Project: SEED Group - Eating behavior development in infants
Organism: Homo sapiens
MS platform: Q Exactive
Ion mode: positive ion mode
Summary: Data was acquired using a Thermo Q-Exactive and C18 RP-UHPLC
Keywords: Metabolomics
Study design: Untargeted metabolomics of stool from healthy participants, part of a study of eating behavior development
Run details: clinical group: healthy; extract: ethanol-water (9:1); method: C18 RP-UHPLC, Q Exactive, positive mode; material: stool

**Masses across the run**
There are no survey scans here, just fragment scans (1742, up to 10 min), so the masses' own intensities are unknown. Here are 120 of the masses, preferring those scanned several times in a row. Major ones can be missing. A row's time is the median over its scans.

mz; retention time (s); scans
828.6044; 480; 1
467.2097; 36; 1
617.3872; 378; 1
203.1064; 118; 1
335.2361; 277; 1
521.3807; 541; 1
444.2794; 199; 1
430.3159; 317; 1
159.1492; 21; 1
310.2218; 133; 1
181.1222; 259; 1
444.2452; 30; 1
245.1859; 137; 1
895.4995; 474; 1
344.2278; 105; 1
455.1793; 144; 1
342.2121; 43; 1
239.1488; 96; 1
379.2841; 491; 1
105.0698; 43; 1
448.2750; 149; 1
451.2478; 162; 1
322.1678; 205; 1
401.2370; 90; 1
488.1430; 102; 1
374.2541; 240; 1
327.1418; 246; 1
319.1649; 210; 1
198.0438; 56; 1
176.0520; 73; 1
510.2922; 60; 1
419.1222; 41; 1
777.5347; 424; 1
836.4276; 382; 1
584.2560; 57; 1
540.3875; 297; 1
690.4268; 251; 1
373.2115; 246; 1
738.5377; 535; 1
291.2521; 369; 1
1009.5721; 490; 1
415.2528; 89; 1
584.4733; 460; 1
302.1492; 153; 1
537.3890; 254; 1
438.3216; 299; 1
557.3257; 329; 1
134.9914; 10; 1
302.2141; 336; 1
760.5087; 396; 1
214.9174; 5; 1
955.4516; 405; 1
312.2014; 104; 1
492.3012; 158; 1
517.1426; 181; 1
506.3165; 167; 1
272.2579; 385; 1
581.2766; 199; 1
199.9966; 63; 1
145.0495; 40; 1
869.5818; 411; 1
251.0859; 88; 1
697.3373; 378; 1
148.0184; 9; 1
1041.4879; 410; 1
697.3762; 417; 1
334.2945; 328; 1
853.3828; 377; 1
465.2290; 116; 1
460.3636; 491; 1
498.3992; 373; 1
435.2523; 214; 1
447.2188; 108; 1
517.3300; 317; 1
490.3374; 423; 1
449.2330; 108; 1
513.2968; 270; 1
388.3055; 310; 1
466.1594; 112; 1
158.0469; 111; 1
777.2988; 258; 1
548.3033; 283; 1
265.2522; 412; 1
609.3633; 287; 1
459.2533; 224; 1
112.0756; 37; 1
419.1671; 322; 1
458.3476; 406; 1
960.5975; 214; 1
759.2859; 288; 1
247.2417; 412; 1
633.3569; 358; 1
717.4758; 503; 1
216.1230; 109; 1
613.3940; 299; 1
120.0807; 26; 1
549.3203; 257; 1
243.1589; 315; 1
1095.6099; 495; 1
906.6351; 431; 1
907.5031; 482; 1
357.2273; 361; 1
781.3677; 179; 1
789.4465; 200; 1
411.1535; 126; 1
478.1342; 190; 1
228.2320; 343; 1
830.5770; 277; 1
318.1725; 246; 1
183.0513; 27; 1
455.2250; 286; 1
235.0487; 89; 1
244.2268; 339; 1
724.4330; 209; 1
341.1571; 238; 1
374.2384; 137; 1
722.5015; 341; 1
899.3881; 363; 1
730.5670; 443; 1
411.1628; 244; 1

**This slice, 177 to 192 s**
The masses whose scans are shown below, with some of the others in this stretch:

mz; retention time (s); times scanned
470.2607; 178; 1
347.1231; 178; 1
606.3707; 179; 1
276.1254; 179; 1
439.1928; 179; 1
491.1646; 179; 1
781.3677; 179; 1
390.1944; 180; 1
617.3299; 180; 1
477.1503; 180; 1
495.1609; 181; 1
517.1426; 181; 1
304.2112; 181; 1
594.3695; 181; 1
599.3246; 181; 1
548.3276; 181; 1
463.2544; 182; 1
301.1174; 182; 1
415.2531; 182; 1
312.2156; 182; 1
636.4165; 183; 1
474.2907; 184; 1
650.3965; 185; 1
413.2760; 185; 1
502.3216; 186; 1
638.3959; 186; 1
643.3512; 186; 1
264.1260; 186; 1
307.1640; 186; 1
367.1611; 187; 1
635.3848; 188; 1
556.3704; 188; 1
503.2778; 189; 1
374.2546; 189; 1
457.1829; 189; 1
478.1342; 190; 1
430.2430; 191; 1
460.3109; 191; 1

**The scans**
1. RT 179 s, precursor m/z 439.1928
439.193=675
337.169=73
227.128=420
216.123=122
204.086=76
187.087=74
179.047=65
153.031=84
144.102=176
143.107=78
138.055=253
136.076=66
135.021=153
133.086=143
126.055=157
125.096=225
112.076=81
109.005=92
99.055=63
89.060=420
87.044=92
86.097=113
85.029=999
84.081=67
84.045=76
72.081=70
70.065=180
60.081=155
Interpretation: By mass alone: 144.102 C7H14NO2+, 143.107 C8H15O2+, 138.055 C7H8NO2+, 136.076 C8H10NO+, 126.055 C6H8NO2+, 125.096 C8H13O+, 112.076 C6H10NO+, 99.055 C4H7N2O+, 89.060 C4H9O2+, 87.044 C4H7O2+, 86.097 C5H12N+, 85.029 C4H5O2+, 84.081 C5H10N+, 84.045 C4H6NO+, 72.081 C4H10N+, 70.065 C4H8N+, 60.081 C3H10N+. Possible markers: 89.060 (polyethylene glycol unit), 85.029 (the acylcarnitine marker), 70.065 (proline immonium).

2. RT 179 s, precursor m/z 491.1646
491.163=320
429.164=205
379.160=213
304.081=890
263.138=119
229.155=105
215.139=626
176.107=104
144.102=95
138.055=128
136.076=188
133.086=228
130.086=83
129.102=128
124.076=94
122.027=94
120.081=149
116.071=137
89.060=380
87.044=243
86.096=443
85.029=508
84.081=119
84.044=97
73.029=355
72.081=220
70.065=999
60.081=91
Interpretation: Candidate ion formulas, none certain: C23H27N2O10+ 0.18. By mass alone: 138.055 C7H8NO2+, 136.076 C8H10NO+, 129.102 C6H13N2O+, 124.076 C7H10NO+, 120.081 C8H10N+, 116.071 C5H10NO2+, 89.060 C4H9O2+, 87.044 C4H7O2+, 86.096 C5H12N+, 85.029 C4H5O2+, 84.081 C5H10N+, 84.044 C4H6NO+, 73.029 C3H5O2+, 72.081 C4H10N+, 70.065 C4H8N+, 60.081 C3H10N+. Possible markers: 136.076 (tyrosine immonium), 89.060 (polyethylene glycol unit), 86.096 (leucine or isoleucine immonium).

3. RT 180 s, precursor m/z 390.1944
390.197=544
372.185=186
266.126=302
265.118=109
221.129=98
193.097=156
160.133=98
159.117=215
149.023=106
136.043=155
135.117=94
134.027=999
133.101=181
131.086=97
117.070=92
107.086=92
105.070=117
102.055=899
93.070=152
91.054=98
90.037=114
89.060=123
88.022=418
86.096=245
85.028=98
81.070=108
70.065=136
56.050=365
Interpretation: Candidate ion formulas, none certain: C18H32NO6S+ 0.63. Top candidate: [M+H]+ of C18H31NO6S. If C18H32NO6S+: assigned ions: 372.185 C18H30NO5S+, 160.133 C8H18NO2+, 159.117 C12H15+, 149.023 C8H5O3+, 136.043 C4H10NO2S+, 135.117 C10H15+, 134.027 C4H8NO2S+, 131.086 C10H11+, 117.070 C9H9+, 107.086 C8H11+, 105.070 C8H9+, 102.055 C4H8NO2+, 93.070 C7H9+, 91.054 C7H7+, 90.037 C3H8NS+, 89.060 C4H9O2+, 88.022 C3H6NS+, 86.096 C5H12N+, 85.028 C4H5O2+, 81.070 C6H9+, 70.065 C4H8N+, 56.050 C3H6N+. Precursor loses H2O to 372.185.

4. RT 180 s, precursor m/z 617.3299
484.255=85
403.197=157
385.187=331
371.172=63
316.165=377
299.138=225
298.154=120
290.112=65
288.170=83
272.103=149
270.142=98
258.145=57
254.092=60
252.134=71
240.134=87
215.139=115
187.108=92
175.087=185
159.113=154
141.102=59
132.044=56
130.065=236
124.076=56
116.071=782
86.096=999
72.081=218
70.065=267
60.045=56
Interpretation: C30H45N6O8+; most likely C30H44N6O8 as [M+H]+. No structure assigned. (p = 0.93).
Fragment ions: 484.255 C25H34N5O5+; 403.197 C20H27N4O5+; 316.165 C17H22N3O3+; 298.154 C17H20N3O2+; 288.170 C16H22N3O2+; 272.103 C14H14N3O3+; 258.145 C11H20N3O4+; 254.092 C14H12N3O2+; 252.134 C12H18N3O3+; 240.134 C11H18N3O3+; 215.139 C10H19N2O3+; 187.108 C8H15N2O3+; 175.087 C10H11N2O+; 159.113 C7H15N2O2+; 141.102 C7H13N2O+; 132.044 C8H6NO+; 130.065 C9H8N+; 124.076 C7H10NO+; 116.071 C5H10NO2+; 86.096 C5H12N+; 72.081 C4H10N+; 70.065 C4H8N+; 60.045 C2H6NO+

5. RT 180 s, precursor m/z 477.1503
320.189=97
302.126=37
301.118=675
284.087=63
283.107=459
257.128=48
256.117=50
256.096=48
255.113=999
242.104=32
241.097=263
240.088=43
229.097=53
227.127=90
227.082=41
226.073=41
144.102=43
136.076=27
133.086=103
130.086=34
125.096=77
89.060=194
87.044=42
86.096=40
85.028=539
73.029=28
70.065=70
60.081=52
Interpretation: C22H25N2O10+; most likely C22H24N2O10 as [M+H]+. No structure assigned. (p = 0.81).
Fragment ions: 301.118 C16H17N2O4+; 283.107 C16H15N2O3+; 257.128 C15H17N2O2+; 256.096 C15H14NO3+; 255.113 C15H15N2O2+; 241.097 C14H13N2O2+; 229.097 C13H13N2O2+; 227.127 C12H19O4+; 227.082 C13H11N2O2+; 144.102 C7H14NO2+; 125.096 C8H13O+; 89.060 C4H9O2+; 87.044 C4H7O2+; 86.096 C5H12N+; 85.028 C4H5O2+; 70.065 C4H8N+; 60.081 C3H10N+

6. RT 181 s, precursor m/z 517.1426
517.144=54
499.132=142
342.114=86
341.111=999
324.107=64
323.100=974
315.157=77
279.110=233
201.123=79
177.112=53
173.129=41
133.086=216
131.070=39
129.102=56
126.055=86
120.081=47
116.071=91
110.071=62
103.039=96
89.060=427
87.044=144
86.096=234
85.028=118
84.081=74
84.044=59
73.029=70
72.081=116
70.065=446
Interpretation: Candidate ion formulas, none certain: C17H30N2O14P+ 0.85; C20H21N8O9+ 0.10. Top candidate: [M+H]+ of C17H29N2O14P. If C17H30N2O14P+: fragments: 499.132 C17H28N2O13P+, 341.111 C11H22N2O8P+, 324.107 C15H18NO7+, 323.100 C11H20N2O7P+, 279.110 C10H20N2O5P+, 201.123 C9H17N2O3+, 177.112 C8H17O4+, 173.129 C8H17N2O2+, 129.102 C6H13N2O+, 126.055 C6H8NO2+, 120.081 C8H10N+, 116.071 C5H10NO2+, 103.039 C4H7O3+, 89.060 C4H9O2+, 87.044 C4H7O2+, 86.096 C5H12N+, 85.028 C4H5O2+, 84.081 C5H10N+, 84.044 C4H6NO+, 73.029 C3H5O2+, 72.081 C4H10N+, 70.065 C4H8N+. Precursor loses H2O to 499.132, C6H8O6 to 341.111.

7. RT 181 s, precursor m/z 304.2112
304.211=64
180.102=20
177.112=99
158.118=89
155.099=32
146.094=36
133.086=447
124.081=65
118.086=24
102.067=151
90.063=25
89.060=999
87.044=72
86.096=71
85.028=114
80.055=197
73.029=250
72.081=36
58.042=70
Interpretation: Ion formula probably C15H30NO5+. (p = 0.51).
Fragment ions: 304.211 precursor; 177.112 C8H17O4+; 158.118 C8H16NO2+; 89.060 C4H9O2+; 87.044 C4H7O2+; 86.096 C5H12N+; 85.028 C4H5O2+; 73.029 C3H5O2+

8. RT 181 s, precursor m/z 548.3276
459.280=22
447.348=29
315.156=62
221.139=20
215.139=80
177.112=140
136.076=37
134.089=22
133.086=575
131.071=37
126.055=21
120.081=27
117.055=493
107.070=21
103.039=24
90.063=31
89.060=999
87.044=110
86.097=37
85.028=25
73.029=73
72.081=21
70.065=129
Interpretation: C23H50NO13+; most likely C23H46O13 as [M+NH4]+. No structure assigned. (p = 0.94). Class: Carboxylic acids and derivatives.
Fragment ions: 177.112 C8H17O4+; 117.055 C5H9O3+; 89.060 C4H9O2+; 87.044 C4H7O2+; 73.029 C3H5O2+
Candidates for C23H46O13 [M+NH4]+, with the chance of each: O=C(O)CCOCCOCCOCCOCCOCCOCCOCCOCCOCCOCCO 0.20; COC(=O)COCCOCCOCCOCCOCCOCCOCCOCCOCCOCCO 0.12; O=COCCOCCOCCOCCOCCOCCOCCOCCOCCOCCOCCO (in silico) 0.11; not listed 0.57

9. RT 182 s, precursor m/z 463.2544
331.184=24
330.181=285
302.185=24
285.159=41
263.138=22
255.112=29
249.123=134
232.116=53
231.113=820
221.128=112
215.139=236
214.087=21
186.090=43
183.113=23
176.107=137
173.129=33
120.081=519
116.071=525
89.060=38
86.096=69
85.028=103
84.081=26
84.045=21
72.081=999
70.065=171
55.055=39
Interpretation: C23H35N4O6+; most likely C23H34N4O6 as [M+H]+. No structure assigned. (p = 0.97).
Fragment ions: 330.181 C18H24N3O3+; 285.159 C17H21N2O2+; 249.123 C13H17N2O3+; 231.113 C13H15N2O2+; 221.128 C12H17N2O2+; 215.139 C10H19N2O3+; 176.107 C11H14NO+; 120.081 C8H10N+; 116.071 C5H10NO2+; 86.096 C5H12N+; 85.028 C4H5O2+; 72.081 C4H10N+; 70.065 C4H8N+
Candidates for C23H34N4O6 [M+H]+, with the chance of each: CC(C)C(NC(=O)C(NC(=O)C(N)Cc1ccccc1)C(C)O)C(=O)N1CCCC1C(=O)O (in silico) 0.15; not listed 0.85

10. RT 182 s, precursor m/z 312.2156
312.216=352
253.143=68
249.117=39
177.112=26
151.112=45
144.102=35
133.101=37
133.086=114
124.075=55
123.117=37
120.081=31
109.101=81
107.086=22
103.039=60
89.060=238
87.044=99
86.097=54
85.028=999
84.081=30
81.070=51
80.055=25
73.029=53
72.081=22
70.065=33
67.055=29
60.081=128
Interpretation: Fragments are those of a acylcarnitine. Mass fits CAR 10:2, C17H29NO4, as [M+H]+. The chain is known only by its carbons and double bonds.
Fragment ions: 312.216 precursor; 253.143 C14H21O4+ (C3H9N lost); 151.112 C10H15O+; 124.075 C7H10NO+; 109.101 C8H13+; 103.039 C4H7O3+; 87.044 C4H7O2+; 86.097 C5H12N+; 85.028 C4H5O2+; 81.070 C6H9+; 73.029 C3H5O2+; 60.081 C3H10N+

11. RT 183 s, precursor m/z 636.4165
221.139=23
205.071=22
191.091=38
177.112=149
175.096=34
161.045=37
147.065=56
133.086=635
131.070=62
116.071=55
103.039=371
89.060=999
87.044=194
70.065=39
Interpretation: C28H62NO14+; most likely C28H58O14 as [M+NH4]+. No structure assigned. (p = 0.91).
Fragment ions: 177.112 C8H17O4+; 147.065 C6H11O4+; 131.070 C6H11O3+; 103.039 C4H7O3+; 89.060 C4H9O2+; 87.044 C4H7O2+
Candidates for C28H58O14 [M+NH4]+, with the chance of each: CCOCCOCCOCCOCCOCCOCCOCCOCCOCCOCCOCCOCCOCCO 0.19; OCCOCCOCCOCCOCCOCCOCCCCOCCOCCOCCOCCOCCOCCO (in silico) 0.13; not listed 0.68

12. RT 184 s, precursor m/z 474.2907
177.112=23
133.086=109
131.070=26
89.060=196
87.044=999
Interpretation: C20H44NO11+; most likely C20H40O11 as [M+NH4]+. No structure assigned. (p = 1.00). Class: Organooxygen compounds.
Fragment ions: 89.060 C4H9O2+; 87.044 C4H7O2+
Candidates for C20H40O11 [M+NH4]+, with the chance of each: CC(=O)OCCOCCOCCOCCOCCOCCOCCOCCOCCO (in silico) 0.23; not listed 0.77

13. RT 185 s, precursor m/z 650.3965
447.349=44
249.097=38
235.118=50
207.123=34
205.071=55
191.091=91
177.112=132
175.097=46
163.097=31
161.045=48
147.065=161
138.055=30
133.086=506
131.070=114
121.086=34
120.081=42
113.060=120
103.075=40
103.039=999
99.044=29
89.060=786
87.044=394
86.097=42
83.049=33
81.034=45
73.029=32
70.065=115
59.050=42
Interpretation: C28H60NO15+; most likely C28H56O15 as [M+NH4]+. No structure assigned. (p = 0.97).
Fragment ions: 235.118 C10H19O6+; 205.071 C8H13O6+; 191.091 C8H15O5+; 177.112 C8H17O4+; 175.097 C8H15O4+; 161.045 C6H9O5+; 147.065 C6H11O4+; 131.070 C6H11O3+; 113.060 C6H9O2+; 103.075 C5H11O2+; 103.039 C4H7O3+; 89.060 C4H9O2+; 87.044 C4H7O2+; 81.034 C5H5O+; 59.050 C3H7O+
Candidates for C28H56O15 [M+NH4]+, with the chance of each: CCOC(=O)COCCOCCOCCOCCOCCOCCOCCOCCOCCOCCOCCOCCO (in silico) 0.06; COC(=O)CCOCCOCCOCCOCCOCCOCCOCCOCCOCCOCCOCCOCCO 0.04; not listed 0.90

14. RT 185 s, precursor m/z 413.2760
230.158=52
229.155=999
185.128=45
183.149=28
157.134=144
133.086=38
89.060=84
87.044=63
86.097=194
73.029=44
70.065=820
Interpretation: C20H37N4O5+; most likely C20H36N4O5 as [M+H]+. No structure assigned. (p = 0.98).
Fragment ions: 229.155 C11H21N2O3+; 185.128 C9H17N2O2+; 157.134 C8H17N2O+; 87.044 C4H7O2+; 86.097 C5H12N+; 73.029 C3H5O2+; 70.065 C4H8N+

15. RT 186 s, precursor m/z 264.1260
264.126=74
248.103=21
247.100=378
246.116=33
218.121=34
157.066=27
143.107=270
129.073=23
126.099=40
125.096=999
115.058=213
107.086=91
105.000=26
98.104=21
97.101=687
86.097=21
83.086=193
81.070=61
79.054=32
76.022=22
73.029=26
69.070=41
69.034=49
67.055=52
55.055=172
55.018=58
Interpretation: The ion is C11H22NO4S+. (p = 1.00).
Fragment ions: 264.126 precursor; 247.100 C11H19O4S+ (NH3 lost); 143.107 C8H15O2+; 125.096 C8H13O+; 115.058 C6H11S+; 107.086 C8H11+; 97.101 C7H13+; 83.086 C6H11+; 81.070 C6H9+; 69.070 C5H9+; 69.034 C4H5O+; 67.055 C5H7+; 55.055 C4H7+; 55.018 C3H3O+

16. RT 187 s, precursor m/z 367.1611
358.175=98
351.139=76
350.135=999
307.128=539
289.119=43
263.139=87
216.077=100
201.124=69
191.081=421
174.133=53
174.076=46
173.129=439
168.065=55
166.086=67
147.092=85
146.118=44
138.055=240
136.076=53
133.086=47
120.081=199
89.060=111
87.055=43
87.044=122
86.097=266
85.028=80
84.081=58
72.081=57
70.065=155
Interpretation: The ion is C16H23N4O6+. (p = 0.95).
Fragment ions: 350.135 C16H20N3O6+ (NH3 lost); 307.128 C15H19N2O5+ (CH4N2O lost); 289.119 C15H17N2O4+ (CH6N2O2 lost); 263.139 C14H19N2O3+; 216.077 C11H10N3O2+; 201.124 C9H17N2O3+; 191.081 C10H11N2O2+; 174.076 C7H12NO4+; 173.129 C8H17N2O2+; 168.065 C8H10NO3+; 166.086 C9H12NO2+; 147.092 C9H11N2+; 146.118 C7H16NO2+; 138.055 C7H8NO2+; 136.076 C8H10NO+; 120.081 C8H10N+; 89.060 C4H9O2+; 87.055 C3H7N2O+; 87.044 C4H7O2+; 86.097 C5H12N+; 85.028 C4H5O2+; 84.081 C5H10N+; 72.081 C4H10N+; 70.065 C4H8N+

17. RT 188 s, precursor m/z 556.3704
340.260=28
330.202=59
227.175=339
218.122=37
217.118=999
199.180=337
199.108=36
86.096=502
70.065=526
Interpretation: C27H50N5O7+; most likely C27H49N5O7 as [M+H]+. No structure assigned. (p = 0.96).
Fragment ions: 330.202 C15H28N3O5+; 227.175 C12H23N2O2+; 217.118 C9H17N2O4+; 199.180 C11H23N2O+; 86.096 C5H12N+; 70.065 C4H8N+

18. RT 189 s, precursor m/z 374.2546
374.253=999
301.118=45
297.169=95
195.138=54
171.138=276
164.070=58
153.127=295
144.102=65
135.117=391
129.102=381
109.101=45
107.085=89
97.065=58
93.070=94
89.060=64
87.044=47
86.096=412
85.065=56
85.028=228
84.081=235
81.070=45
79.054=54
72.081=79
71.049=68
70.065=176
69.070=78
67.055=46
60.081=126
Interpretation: Lipid: CAR 12:1;O2 (C19H35NO6, [M+H]+).
Fragment ions: 374.253 precursor; 297.169 C16H25O5+; 195.138 C12H19O2+; 171.138 C10H19O2+; 164.070 C9H10NO2+; 153.127 C10H17O+; 144.102 C7H14NO2+; 135.117 C10H15+; 109.101 C8H13+; 107.085 C8H11+; 97.065 C6H9O+; 93.070 C7H9+; 89.060 C4H9O2+; 87.044 C4H7O2+; 86.096 C5H12N+; 85.065 C5H9O+; 85.028 C4H5O2+; 84.081 C5H10N+; 81.070 C6H9+; 79.054 C6H7+; 72.081 C4H10N+; 71.049 C4H7O+; 70.065 C4H8N+; 69.070 C5H9+; 67.055 C5H7+; 60.081 C3H10N+

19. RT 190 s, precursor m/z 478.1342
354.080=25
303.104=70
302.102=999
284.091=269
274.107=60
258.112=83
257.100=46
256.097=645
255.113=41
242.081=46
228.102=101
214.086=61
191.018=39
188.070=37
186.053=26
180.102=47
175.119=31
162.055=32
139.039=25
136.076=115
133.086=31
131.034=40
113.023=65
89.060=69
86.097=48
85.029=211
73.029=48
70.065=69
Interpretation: The ion is C22H24NO11+. (p = 0.94).
Fragment ions: 302.102 C16H16NO5+; 284.091 C16H14NO4+; 274.107 C15H16NO4+; 258.112 C15H16NO3+; 256.097 C15H14NO3+; 242.081 C14H12NO3+; 228.102 C14H14NO2+; 214.086 C13H12NO2+; 180.102 C10H14NO2+; 136.076 C8H10NO+; 131.034 C5H7O4+; 113.023 C5H5O3+; 89.060 C4H9O2+; 86.097 C5H12N+; 85.029 C4H5O2+; 73.029 C3H5O2+; 70.065 C4H8N+

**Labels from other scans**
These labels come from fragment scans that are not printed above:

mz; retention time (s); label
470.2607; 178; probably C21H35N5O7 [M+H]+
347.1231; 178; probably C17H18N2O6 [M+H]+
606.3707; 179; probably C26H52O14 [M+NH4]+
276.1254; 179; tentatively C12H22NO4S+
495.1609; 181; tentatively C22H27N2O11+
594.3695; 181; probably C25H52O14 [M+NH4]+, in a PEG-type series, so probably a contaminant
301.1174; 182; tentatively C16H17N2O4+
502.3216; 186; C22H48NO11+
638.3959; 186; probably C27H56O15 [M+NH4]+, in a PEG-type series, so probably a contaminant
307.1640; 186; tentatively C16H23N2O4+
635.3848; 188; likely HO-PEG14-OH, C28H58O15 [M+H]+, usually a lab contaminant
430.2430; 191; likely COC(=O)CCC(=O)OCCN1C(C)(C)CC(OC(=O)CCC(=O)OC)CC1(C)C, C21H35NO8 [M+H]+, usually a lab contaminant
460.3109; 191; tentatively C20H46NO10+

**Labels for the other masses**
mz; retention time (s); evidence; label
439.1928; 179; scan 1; unknown
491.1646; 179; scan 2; unknown
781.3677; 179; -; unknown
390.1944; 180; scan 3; unknown
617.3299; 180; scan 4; probably C30H44N6O8 [M+H]+
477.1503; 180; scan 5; probably C22H24N2O10 [M+H]+
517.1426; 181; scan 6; unknown
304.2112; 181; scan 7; tentatively C15H30NO5+
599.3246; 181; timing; probably [M+Na]+ of the molecule that gives 594.3695 (C25H52O14), in a PEG-type series, so probably a contaminant
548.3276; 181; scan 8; probably C23H46O13 [M+NH4]+
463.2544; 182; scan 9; probably C23H34N4O6 [M+H]+
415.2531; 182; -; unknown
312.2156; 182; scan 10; CAR 10:2, C17H29NO4 [M+H]+
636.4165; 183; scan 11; probably C28H58O14 [M+NH4]+
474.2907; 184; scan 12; probably C20H40O11 [M+NH4]+
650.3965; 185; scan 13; probably C28H56O15 [M+NH4]+
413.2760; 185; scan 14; probably C20H36N4O5 [M+H]+
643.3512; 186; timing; probably [M+Na]+ of the molecule that gives 638.3959 (C27H56O15), in a PEG-type series, so probably a contaminant
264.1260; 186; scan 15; C11H22NO4S+
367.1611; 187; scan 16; C16H23N4O6+
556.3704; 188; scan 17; probably C27H49N5O7 [M+H]+
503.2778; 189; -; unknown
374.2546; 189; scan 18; CAR 12:1;O2, C19H35NO6 [M+H]+
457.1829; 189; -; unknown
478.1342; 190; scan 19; C22H24NO11+

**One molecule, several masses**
- At 181 s, 2 masses probably come from one molecule, C25H52O14, in a PEG-type series, so probably a contaminant: 594.3695 [M+NH4]+ and 599.3246 [M+Na]+.
- At 186 s, 2 masses probably come from one molecule, C27H56O15, in a PEG-type series, so probably a contaminant: 638.3959 [M+NH4]+ and 643.3512 [M+Na]+.